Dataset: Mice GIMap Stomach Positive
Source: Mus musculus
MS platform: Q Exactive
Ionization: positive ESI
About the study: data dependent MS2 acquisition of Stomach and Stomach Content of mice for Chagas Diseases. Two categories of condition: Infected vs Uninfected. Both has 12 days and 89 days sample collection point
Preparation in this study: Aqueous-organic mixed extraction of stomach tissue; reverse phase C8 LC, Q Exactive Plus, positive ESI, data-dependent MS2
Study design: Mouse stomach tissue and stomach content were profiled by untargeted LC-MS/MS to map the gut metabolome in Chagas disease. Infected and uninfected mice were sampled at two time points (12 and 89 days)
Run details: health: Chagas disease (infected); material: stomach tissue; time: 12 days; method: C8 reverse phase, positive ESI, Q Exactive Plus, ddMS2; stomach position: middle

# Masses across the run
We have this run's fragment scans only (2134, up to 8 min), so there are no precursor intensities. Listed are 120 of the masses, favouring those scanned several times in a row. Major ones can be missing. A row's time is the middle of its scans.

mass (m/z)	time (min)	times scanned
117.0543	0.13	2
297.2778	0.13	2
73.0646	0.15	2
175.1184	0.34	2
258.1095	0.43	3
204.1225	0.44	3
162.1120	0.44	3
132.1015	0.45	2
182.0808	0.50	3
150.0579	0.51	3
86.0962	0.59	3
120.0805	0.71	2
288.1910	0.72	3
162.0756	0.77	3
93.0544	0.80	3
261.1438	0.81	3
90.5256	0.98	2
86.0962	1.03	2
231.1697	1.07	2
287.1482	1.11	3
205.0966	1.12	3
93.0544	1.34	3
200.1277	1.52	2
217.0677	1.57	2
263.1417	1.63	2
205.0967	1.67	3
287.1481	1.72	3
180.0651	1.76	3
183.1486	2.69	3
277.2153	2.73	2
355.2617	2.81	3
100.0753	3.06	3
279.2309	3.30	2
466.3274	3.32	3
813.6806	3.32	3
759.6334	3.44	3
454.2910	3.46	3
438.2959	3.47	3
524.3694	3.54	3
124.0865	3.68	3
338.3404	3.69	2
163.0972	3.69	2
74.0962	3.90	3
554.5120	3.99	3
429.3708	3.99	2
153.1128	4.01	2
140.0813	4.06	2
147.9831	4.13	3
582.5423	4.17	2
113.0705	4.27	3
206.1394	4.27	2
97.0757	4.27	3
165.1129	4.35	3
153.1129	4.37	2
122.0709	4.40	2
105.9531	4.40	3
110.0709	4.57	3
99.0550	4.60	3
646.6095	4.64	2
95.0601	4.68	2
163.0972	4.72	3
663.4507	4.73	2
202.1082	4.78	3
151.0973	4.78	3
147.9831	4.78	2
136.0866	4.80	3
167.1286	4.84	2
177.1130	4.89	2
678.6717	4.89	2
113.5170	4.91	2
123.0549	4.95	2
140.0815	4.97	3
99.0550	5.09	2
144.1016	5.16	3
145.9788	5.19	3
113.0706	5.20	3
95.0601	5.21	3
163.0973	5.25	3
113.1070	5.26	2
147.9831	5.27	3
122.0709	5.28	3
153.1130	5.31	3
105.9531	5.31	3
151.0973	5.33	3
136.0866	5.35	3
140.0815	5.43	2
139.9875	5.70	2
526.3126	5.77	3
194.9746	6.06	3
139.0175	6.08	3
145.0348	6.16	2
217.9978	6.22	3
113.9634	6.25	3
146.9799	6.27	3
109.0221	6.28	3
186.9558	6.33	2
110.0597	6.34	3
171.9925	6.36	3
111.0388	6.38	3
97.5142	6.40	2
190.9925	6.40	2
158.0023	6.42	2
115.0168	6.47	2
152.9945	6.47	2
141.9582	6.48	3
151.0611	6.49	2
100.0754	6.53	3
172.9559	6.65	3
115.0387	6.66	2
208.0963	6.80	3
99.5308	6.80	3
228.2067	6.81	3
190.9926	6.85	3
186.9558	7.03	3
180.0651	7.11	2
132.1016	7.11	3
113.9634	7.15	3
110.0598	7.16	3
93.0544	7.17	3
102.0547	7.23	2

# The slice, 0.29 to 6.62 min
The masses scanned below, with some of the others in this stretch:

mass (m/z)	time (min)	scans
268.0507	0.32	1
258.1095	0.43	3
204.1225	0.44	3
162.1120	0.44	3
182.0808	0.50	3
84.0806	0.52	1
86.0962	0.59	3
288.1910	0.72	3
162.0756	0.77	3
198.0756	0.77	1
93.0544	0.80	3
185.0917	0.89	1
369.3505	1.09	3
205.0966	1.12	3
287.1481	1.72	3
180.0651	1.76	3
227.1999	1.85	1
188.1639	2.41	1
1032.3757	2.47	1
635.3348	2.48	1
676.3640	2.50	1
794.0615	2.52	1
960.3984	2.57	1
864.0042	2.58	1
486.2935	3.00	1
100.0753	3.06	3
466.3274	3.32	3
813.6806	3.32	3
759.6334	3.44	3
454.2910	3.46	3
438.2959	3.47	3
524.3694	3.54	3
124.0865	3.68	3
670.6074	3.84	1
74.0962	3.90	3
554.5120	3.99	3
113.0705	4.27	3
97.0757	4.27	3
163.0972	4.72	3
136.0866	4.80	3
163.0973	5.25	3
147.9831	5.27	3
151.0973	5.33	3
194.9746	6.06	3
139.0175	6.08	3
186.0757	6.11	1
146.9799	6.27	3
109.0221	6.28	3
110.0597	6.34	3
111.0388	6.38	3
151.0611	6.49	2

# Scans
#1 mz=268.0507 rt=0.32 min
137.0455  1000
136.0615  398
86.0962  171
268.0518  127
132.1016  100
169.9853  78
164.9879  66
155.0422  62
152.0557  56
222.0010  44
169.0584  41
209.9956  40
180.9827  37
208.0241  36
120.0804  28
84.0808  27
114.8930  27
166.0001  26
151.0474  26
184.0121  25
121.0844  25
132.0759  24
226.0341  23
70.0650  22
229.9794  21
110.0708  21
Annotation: Fragments with one fitting formula: 137.0455 C5H5N4O+, 136.0615 C5H6N5+. Possible markers: 136.0615 (protonated adenine).

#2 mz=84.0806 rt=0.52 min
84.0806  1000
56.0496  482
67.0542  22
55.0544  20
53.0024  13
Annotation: Ion formula C5H10N+; adduct and structure open. A better scan would help confirm this. (p = 0.98).
Possible structures (probability):
- Prolinol, OCC1CCCN1 as [M+H-H2O]+: 24%
- piperidin-3-ol, OC1CCCNC1 as [M+H-H2O]+: 9%
- Tetrahydropyridine, C1=CNCCC1 as [M+H]+: 4%
- something else: 63%
Peak formulas, by exact mass:
- 55.0544 C4H7+
- 56.0496 C3H6N+
- 67.0542 C5H7+
- 84.0806 C5H10N+ (precursor)

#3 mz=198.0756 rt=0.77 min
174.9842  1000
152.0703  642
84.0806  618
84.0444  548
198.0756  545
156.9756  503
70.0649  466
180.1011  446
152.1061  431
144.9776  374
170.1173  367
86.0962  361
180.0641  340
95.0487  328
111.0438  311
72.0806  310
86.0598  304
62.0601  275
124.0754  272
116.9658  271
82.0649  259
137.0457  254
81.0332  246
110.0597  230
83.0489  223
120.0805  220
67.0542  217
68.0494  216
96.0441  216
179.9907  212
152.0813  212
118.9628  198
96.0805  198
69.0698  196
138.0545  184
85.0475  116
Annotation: Ion formula C9H12NO4+; adduct and structure open. (p = 0.92).
Peak formulas, by exact mass:
- 62.0601 C2H8NO+
- 67.0542 C5H7+
- 68.0494 C4H6N+
- 69.0698 C5H9+
- 70.0649 C4H8N+
- 81.0332 C5H5O+
- 82.0649 C5H8N+
- 83.0489 C5H7O+
- 84.0444 C4H6NO+
- 84.0806 C5H10N+
- 86.0598 C4H8NO+
- 95.0487 C6H7O+
- 96.0441 C5H6NO+
- 96.0805 C6H10N+
- 110.0597 C6H8NO+
- 111.0438 C6H7O2+
- 120.0805 C8H10N+
- 124.0754 C7H10NO+
- 137.0457 C7H7NO2+•
- 138.0545 C7H8NO2+
- 152.0703 C8H10NO2+
- 180.0641 C9H10NO3+
- 198.0756 C9H12NO4+ (precursor)

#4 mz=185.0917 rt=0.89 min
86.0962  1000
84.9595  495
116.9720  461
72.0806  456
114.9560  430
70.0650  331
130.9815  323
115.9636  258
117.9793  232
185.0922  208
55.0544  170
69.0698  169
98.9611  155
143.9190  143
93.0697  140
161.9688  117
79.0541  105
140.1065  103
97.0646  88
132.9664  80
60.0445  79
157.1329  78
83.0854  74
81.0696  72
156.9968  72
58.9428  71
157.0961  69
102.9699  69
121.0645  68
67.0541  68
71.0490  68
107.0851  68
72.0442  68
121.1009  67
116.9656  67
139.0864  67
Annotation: Ion formula C8H13N2O3+; adduct and structure open.

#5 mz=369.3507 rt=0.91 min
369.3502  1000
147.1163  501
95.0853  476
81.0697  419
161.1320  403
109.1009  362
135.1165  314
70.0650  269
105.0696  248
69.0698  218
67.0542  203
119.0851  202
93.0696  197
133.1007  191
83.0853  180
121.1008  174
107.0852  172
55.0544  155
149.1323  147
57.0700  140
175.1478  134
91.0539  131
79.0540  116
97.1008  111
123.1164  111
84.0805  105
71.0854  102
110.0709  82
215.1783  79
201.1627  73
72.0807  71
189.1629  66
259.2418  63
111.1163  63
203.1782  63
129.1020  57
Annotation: Fragments with one fitting formula: 161.1320 C12H17+, 149.1323 C11H17+, 147.1163 C11H15+, 135.1165 C10H15+, 133.1007 C10H13+, 129.1020 C6H13N2O+, 123.1164 C9H15+, 121.1008 C9H13+, 119.0851 C9H11+, 111.1163 C8H15+, 110.0709 C5H8N3+, 109.1009 C8H13+, 107.0852 C8H11+, 105.0696 C8H9+, 97.1008 C7H13+, 95.0853 C7H11+, 93.0696 C7H9+, 91.0539 C7H7+, 84.0805 C5H10N+, 83.0853 C6H11+, 81.0697 C6H9+, 79.0540 C6H7+, 72.0807 C4H10N+, 71.0854 C5H11+, 70.0650 C4H8N+, 69.0698 C5H9+, 67.0542 C5H7+, 57.0700 C4H9+, 55.0544 C4H7+. Possible markers: 110.0709 (histidine immonium), 91.0539 (benzyl or tropylium), 84.0805 (lysine or pipecolate immonium).

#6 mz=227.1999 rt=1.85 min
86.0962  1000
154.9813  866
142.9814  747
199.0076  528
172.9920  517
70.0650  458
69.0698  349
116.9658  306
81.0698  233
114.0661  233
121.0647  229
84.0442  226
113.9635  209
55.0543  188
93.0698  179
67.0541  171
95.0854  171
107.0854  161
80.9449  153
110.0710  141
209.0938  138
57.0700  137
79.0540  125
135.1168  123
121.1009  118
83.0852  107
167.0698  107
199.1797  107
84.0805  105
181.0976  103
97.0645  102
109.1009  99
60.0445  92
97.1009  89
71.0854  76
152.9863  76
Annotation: Fragments with one fitting formula: 109.1009 C8H13+, 97.1009 C7H13+, 97.0645 C6H9O+, 95.0854 C7H11+, 83.0852 C6H11+, 81.0698 C6H9+, 71.0854 C5H11+, 69.0698 C5H9+, 67.0541 C5H7+, 57.0700 C4H9+, 55.0543 C4H7+.

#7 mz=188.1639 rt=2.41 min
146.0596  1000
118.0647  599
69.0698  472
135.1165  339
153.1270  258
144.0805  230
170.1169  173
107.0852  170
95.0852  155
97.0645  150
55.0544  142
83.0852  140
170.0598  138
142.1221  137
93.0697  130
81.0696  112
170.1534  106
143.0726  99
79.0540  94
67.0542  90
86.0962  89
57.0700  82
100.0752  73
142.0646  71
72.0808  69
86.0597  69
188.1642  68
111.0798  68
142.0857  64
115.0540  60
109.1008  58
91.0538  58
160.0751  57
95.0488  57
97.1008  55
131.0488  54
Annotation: Ion formula C10H22NO2+; adduct and structure open. (p = 0.97).
Possible structures for C10H21NO2 [M+H]+ (probability):
- 10-amino-decanoic acid, NCCCCCCCCCC(=O)O: 11%
- something else: 89%
Peak formulas, by exact mass:
- 55.0544 C4H7+
- 57.0700 C4H9+
- 67.0542 C5H7+
- 69.0698 C5H9+
- 72.0808 C4H10N+
- 79.0540 C6H7+
- 81.0696 C6H9+
- 83.0852 C6H11+
- 86.0597 C4H8NO+
- 86.0962 C5H12N+
- 91.0538 C7H7+
- 93.0697 C7H9+
- 95.0488 C6H7O+
- 95.0852 C7H11+
- 97.0645 C6H9O+
- 97.1008 C7H13+
- 100.0752 C5H10NO+
- 107.0852 C8H11+
- 109.1008 C8H13+
- 111.0798 C7H11O+
- 135.1165 C10H15+
- 142.1221 C8H16NO+
- 153.1270 C10H17O+
- 170.1534 C10H20NO+
- 188.1642 C10H22NO2+ (precursor)

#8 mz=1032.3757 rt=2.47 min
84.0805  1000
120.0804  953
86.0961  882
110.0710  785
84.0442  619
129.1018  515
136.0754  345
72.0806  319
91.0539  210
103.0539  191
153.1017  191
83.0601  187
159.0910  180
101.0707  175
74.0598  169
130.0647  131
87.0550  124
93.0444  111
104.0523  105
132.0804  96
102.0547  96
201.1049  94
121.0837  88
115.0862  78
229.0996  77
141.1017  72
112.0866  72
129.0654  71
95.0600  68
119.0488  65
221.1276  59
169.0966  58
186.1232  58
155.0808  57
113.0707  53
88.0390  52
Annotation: Fragments with one fitting formula: 169.0966 C8H13N2O2+, 159.0910 C10H11N2+, 155.0808 C7H11N2O2+, 153.1017 C8H13N2O+, 141.1017 C7H13N2O+, 136.0754 C8H10NO+, 132.0804 C9H10N+, 130.0647 C9H8N+, 129.1018 C6H13N2O+, 129.0654 C5H9N2O2+, 120.0804 C8H10N+, 115.0862 C5H11N2O+, 113.0707 C5H9N2O+, 112.0866 C5H10N3+, 110.0710 C5H8N3+, 103.0539 C8H7+, 102.0547 C4H8NO2+, 101.0707 C4H9N2O+, 95.0600 C5H7N2+, 93.0444 C5H5N2+, 91.0539 C7H7+, 88.0390 C3H6NO2+, 87.0550 C3H7N2O+, 86.0961 C5H12N+, 84.0805 C5H10N+, 84.0442 C4H6NO+, 83.0601 C4H7N2+, 74.0598 C3H8NO+, 72.0806 C4H10N+. Possible markers: 159.0910 (tryptophan immonium), 136.0754 (tyrosine immonium), 120.0804 (phenylalanine immonium).

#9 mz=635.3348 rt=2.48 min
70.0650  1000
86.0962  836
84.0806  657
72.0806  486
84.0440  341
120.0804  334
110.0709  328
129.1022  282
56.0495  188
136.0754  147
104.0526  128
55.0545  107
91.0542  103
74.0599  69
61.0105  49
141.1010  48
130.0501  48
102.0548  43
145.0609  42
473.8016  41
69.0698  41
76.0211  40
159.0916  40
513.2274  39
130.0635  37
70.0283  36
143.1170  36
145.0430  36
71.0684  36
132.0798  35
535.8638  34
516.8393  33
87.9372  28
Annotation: Fragments with one fitting formula: 136.0754 C8H10NO+, 129.1022 C6H13N2O+, 120.0804 C8H10N+, 110.0709 C5H8N3+, 91.0542 C7H7+, 86.0962 C5H12N+, 84.0806 C5H10N+, 84.0440 C4H6NO+, 74.0599 C3H8NO+, 72.0806 C4H10N+, 70.0650 C4H8N+, 56.0495 C3H6N+, 55.0545 C4H7+. Possible markers: 120.0804 (phenylalanine immonium), 110.0709 (histidine immonium), 86.0962 (leucine or isoleucine immonium).

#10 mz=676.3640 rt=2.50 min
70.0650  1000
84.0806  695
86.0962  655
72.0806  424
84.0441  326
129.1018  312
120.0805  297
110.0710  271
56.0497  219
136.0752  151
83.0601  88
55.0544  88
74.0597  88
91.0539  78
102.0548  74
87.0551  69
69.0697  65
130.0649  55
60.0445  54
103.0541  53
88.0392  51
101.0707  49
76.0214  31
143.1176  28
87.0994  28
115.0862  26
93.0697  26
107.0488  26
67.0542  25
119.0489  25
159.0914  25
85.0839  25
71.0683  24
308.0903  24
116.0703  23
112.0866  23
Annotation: Fragments with one fitting formula: 136.0752 C8H10NO+, 130.0649 C9H8N+, 129.1018 C6H13N2O+, 120.0805 C8H10N+, 110.0710 C5H8N3+, 103.0541 C8H7+, 102.0548 C4H8NO2+, 91.0539 C7H7+, 88.0392 C3H6NO2+, 87.0551 C3H7N2O+, 86.0962 C5H12N+, 84.0806 C5H10N+, 84.0441 C4H6NO+, 83.0601 C4H7N2+, 74.0597 C3H8NO+, 72.0806 C4H10N+, 70.0650 C4H8N+, 69.0697 C5H9+, 60.0445 C2H6NO+, 56.0497 C3H6N+, 55.0544 C4H7+. Possible markers: 136.0752 (tyrosine immonium), 120.0805 (phenylalanine immonium), 110.0710 (histidine immonium).

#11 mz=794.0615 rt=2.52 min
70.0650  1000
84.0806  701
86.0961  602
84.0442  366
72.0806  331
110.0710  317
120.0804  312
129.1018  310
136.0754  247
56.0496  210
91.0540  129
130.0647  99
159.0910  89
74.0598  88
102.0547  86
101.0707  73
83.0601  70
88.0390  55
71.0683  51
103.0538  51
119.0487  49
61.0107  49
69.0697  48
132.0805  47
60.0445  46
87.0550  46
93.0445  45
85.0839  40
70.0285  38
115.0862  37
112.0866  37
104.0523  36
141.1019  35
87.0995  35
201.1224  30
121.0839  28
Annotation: Fragments with one fitting formula: 159.0910 C10H11N2+, 136.0754 C8H10NO+, 130.0647 C9H8N+, 129.1018 C6H13N2O+, 120.0804 C8H10N+, 110.0710 C5H8N3+, 103.0538 C8H7+, 102.0547 C4H8NO2+, 101.0707 C4H9N2O+, 91.0540 C7H7+, 88.0390 C3H6NO2+, 86.0961 C5H12N+, 84.0806 C5H10N+, 84.0442 C4H6NO+, 83.0601 C4H7N2+, 74.0598 C3H8NO+, 72.0806 C4H10N+, 70.0650 C4H8N+, 56.0496 C3H6N+. Possible markers: 136.0754 (tyrosine immonium), 120.0804 (phenylalanine immonium), 110.0710 (histidine immonium).

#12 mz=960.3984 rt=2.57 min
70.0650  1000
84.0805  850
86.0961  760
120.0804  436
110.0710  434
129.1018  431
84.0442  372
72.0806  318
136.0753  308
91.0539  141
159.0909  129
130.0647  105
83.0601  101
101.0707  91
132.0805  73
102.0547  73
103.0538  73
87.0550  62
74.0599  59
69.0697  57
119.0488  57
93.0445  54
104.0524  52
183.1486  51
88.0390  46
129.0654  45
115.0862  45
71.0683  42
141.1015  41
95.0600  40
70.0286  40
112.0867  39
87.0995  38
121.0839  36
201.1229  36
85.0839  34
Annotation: Fragments with one fitting formula: 159.0909 C10H11N2+, 136.0753 C8H10NO+, 132.0805 C9H10N+, 130.0647 C9H8N+, 129.1018 C6H13N2O+, 120.0804 C8H10N+, 110.0710 C5H8N3+, 103.0538 C8H7+, 102.0547 C4H8NO2+, 101.0707 C4H9N2O+, 93.0445 C5H5N2+, 91.0539 C7H7+, 87.0550 C3H7N2O+, 86.0961 C5H12N+, 84.0805 C5H10N+, 84.0442 C4H6NO+, 83.0601 C4H7N2+, 74.0599 C3H8NO+, 72.0806 C4H10N+, 70.0650 C4H8N+, 69.0697 C5H9+. Possible markers: 136.0753 (tyrosine immonium), 120.0804 (phenylalanine immonium), 110.0710 (histidine immonium).

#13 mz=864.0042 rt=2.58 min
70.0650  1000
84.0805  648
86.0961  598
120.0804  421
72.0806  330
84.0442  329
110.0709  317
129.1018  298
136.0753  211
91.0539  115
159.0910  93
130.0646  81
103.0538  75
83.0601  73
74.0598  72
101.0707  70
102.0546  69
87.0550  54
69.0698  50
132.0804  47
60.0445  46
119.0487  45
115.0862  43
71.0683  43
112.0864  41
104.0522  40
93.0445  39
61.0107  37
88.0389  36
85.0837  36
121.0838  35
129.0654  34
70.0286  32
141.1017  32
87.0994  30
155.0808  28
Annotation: Fragments with one fitting formula: 159.0910 C10H11N2+, 136.0753 C8H10NO+, 130.0646 C9H8N+, 129.1018 C6H13N2O+, 120.0804 C8H10N+, 110.0709 C5H8N3+, 103.0538 C8H7+, 102.0546 C4H8NO2+, 101.0707 C4H9N2O+, 91.0539 C7H7+, 87.0550 C3H7N2O+, 86.0961 C5H12N+, 84.0805 C5H10N+, 84.0442 C4H6NO+, 83.0601 C4H7N2+, 74.0598 C3H8NO+, 72.0806 C4H10N+, 70.0650 C4H8N+, 69.0698 C5H9+. Possible markers: 136.0753 (tyrosine immonium), 120.0804 (phenylalanine immonium), 110.0709 (histidine immonium).

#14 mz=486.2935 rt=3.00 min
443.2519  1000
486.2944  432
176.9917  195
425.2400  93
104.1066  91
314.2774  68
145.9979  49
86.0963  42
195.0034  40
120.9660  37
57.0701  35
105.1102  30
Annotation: Likely the lipid LPE O-18:2 (C23H46NO6P, [M+Na]+). (p = 0.88).
Peak formulas, by exact mass:
- 86.0963 C5H12N+
- 104.1066 C5H14NO+
- 145.9979 C2H6NNaO3P+
- 176.9917 C3H7NaO5P+
- 425.2400 C21H39NaO5P+
- 443.2519 C21H41NaO6P+
- 486.2944 C23H46NNaO6P+ (precursor)

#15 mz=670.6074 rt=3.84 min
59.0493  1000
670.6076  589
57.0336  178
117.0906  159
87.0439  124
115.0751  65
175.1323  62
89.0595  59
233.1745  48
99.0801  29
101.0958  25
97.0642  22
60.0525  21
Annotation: Likely the lipid Cer 42:2;O2 (C42H81NO3, [M+Na]+). This ion alone may not settle the call. (p = 0.84).
Peak formulas, by exact mass:
- 57.0336 C3H5O+
- 59.0493 C3H7O+
- 87.0439 C4H7O2+
- 115.0751 C6H11O2+
- 117.0906 C6H13O2+
- 175.1323 C9H19O3+
- 670.6076 C42H81NNaO3+ (precursor)

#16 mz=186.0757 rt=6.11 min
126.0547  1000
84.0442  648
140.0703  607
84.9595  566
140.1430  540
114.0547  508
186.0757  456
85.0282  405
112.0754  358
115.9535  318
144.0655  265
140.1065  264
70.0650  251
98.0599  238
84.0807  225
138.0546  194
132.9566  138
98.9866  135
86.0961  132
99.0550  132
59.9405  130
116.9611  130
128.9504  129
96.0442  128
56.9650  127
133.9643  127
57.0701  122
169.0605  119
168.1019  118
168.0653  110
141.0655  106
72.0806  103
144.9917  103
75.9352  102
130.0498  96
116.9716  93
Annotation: Ion formula C8H12NO4+; adduct and structure open. (p = 0.99).
Peak formulas, by exact mass:
- 57.0701 C4H9+
- 70.0650 C4H8N+
- 72.0806 C4H10N+
- 84.0442 C4H6NO+
- 84.0807 C5H10N+
- 85.0282 C4H5O2+
- 86.0961 C5H12N+
- 96.0442 C5H6NO+
- 98.0599 C5H8NO+
- 112.0754 C6H10NO+
- 114.0547 C5H8NO2+
- 126.0547 C6H8NO2+
- 130.0498 C5H8NO3+
- 138.0546 C7H8NO2+
- 140.0703 C7H10NO2+
- 144.0655 C6H10NO3+
- 168.0653 C8H10NO3+
- 186.0757 C8H12NO4+ (precursor)

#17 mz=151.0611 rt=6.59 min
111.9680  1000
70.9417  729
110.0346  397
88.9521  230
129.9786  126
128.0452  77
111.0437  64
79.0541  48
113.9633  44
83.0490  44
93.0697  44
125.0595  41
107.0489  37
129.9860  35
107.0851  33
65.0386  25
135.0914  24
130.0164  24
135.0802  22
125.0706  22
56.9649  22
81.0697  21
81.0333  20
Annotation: Ion formula C6H7N4O+; adduct and structure open. A better scan would help confirm this. Much of the strong signal is not assigned to this ion.

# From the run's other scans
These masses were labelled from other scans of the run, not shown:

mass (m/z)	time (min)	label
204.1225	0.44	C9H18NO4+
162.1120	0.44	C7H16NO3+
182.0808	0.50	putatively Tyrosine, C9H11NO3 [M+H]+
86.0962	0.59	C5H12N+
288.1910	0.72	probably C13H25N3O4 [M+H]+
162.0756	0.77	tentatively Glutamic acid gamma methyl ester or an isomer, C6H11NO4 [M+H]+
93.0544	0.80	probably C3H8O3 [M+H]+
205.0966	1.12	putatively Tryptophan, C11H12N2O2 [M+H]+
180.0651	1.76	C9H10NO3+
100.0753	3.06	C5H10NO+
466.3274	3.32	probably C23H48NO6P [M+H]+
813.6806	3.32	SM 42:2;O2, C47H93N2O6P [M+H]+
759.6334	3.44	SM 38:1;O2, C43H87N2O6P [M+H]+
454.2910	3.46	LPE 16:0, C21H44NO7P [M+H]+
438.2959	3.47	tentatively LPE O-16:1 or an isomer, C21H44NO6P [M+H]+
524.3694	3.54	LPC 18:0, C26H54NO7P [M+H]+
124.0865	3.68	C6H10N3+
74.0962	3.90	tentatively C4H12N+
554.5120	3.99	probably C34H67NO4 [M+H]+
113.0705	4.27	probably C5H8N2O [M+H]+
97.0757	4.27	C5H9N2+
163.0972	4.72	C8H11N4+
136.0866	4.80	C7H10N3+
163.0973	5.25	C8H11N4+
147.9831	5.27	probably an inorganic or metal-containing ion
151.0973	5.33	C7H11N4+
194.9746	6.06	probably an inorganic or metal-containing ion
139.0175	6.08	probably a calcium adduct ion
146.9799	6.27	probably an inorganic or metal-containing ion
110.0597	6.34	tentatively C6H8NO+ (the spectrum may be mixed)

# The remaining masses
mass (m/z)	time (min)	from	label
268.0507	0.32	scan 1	no label
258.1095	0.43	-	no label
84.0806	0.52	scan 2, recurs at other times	probably C5H10N+ (perhaps background, or a peak's tail)
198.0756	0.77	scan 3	C9H12NO4+
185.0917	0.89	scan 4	probably C8H13N2O3+
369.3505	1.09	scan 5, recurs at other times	no label (perhaps background, or a peak's tail)
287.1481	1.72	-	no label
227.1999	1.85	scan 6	no label
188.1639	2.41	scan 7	C10H22NO2+
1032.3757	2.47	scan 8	no label
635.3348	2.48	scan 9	no label
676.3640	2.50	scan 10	no label
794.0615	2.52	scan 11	no label
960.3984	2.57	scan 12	no label
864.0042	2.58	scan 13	no label
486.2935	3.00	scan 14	likely LPE O-18:2, C23H46NO6P [M+Na]+
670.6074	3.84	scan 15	likely Cer 42:2;O2, C42H81NO3 [M+Na]+
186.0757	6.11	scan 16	C8H12NO4+
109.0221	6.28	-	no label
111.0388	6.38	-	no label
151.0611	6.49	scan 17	probably C6H7N4O+ (the spectrum may be mixed)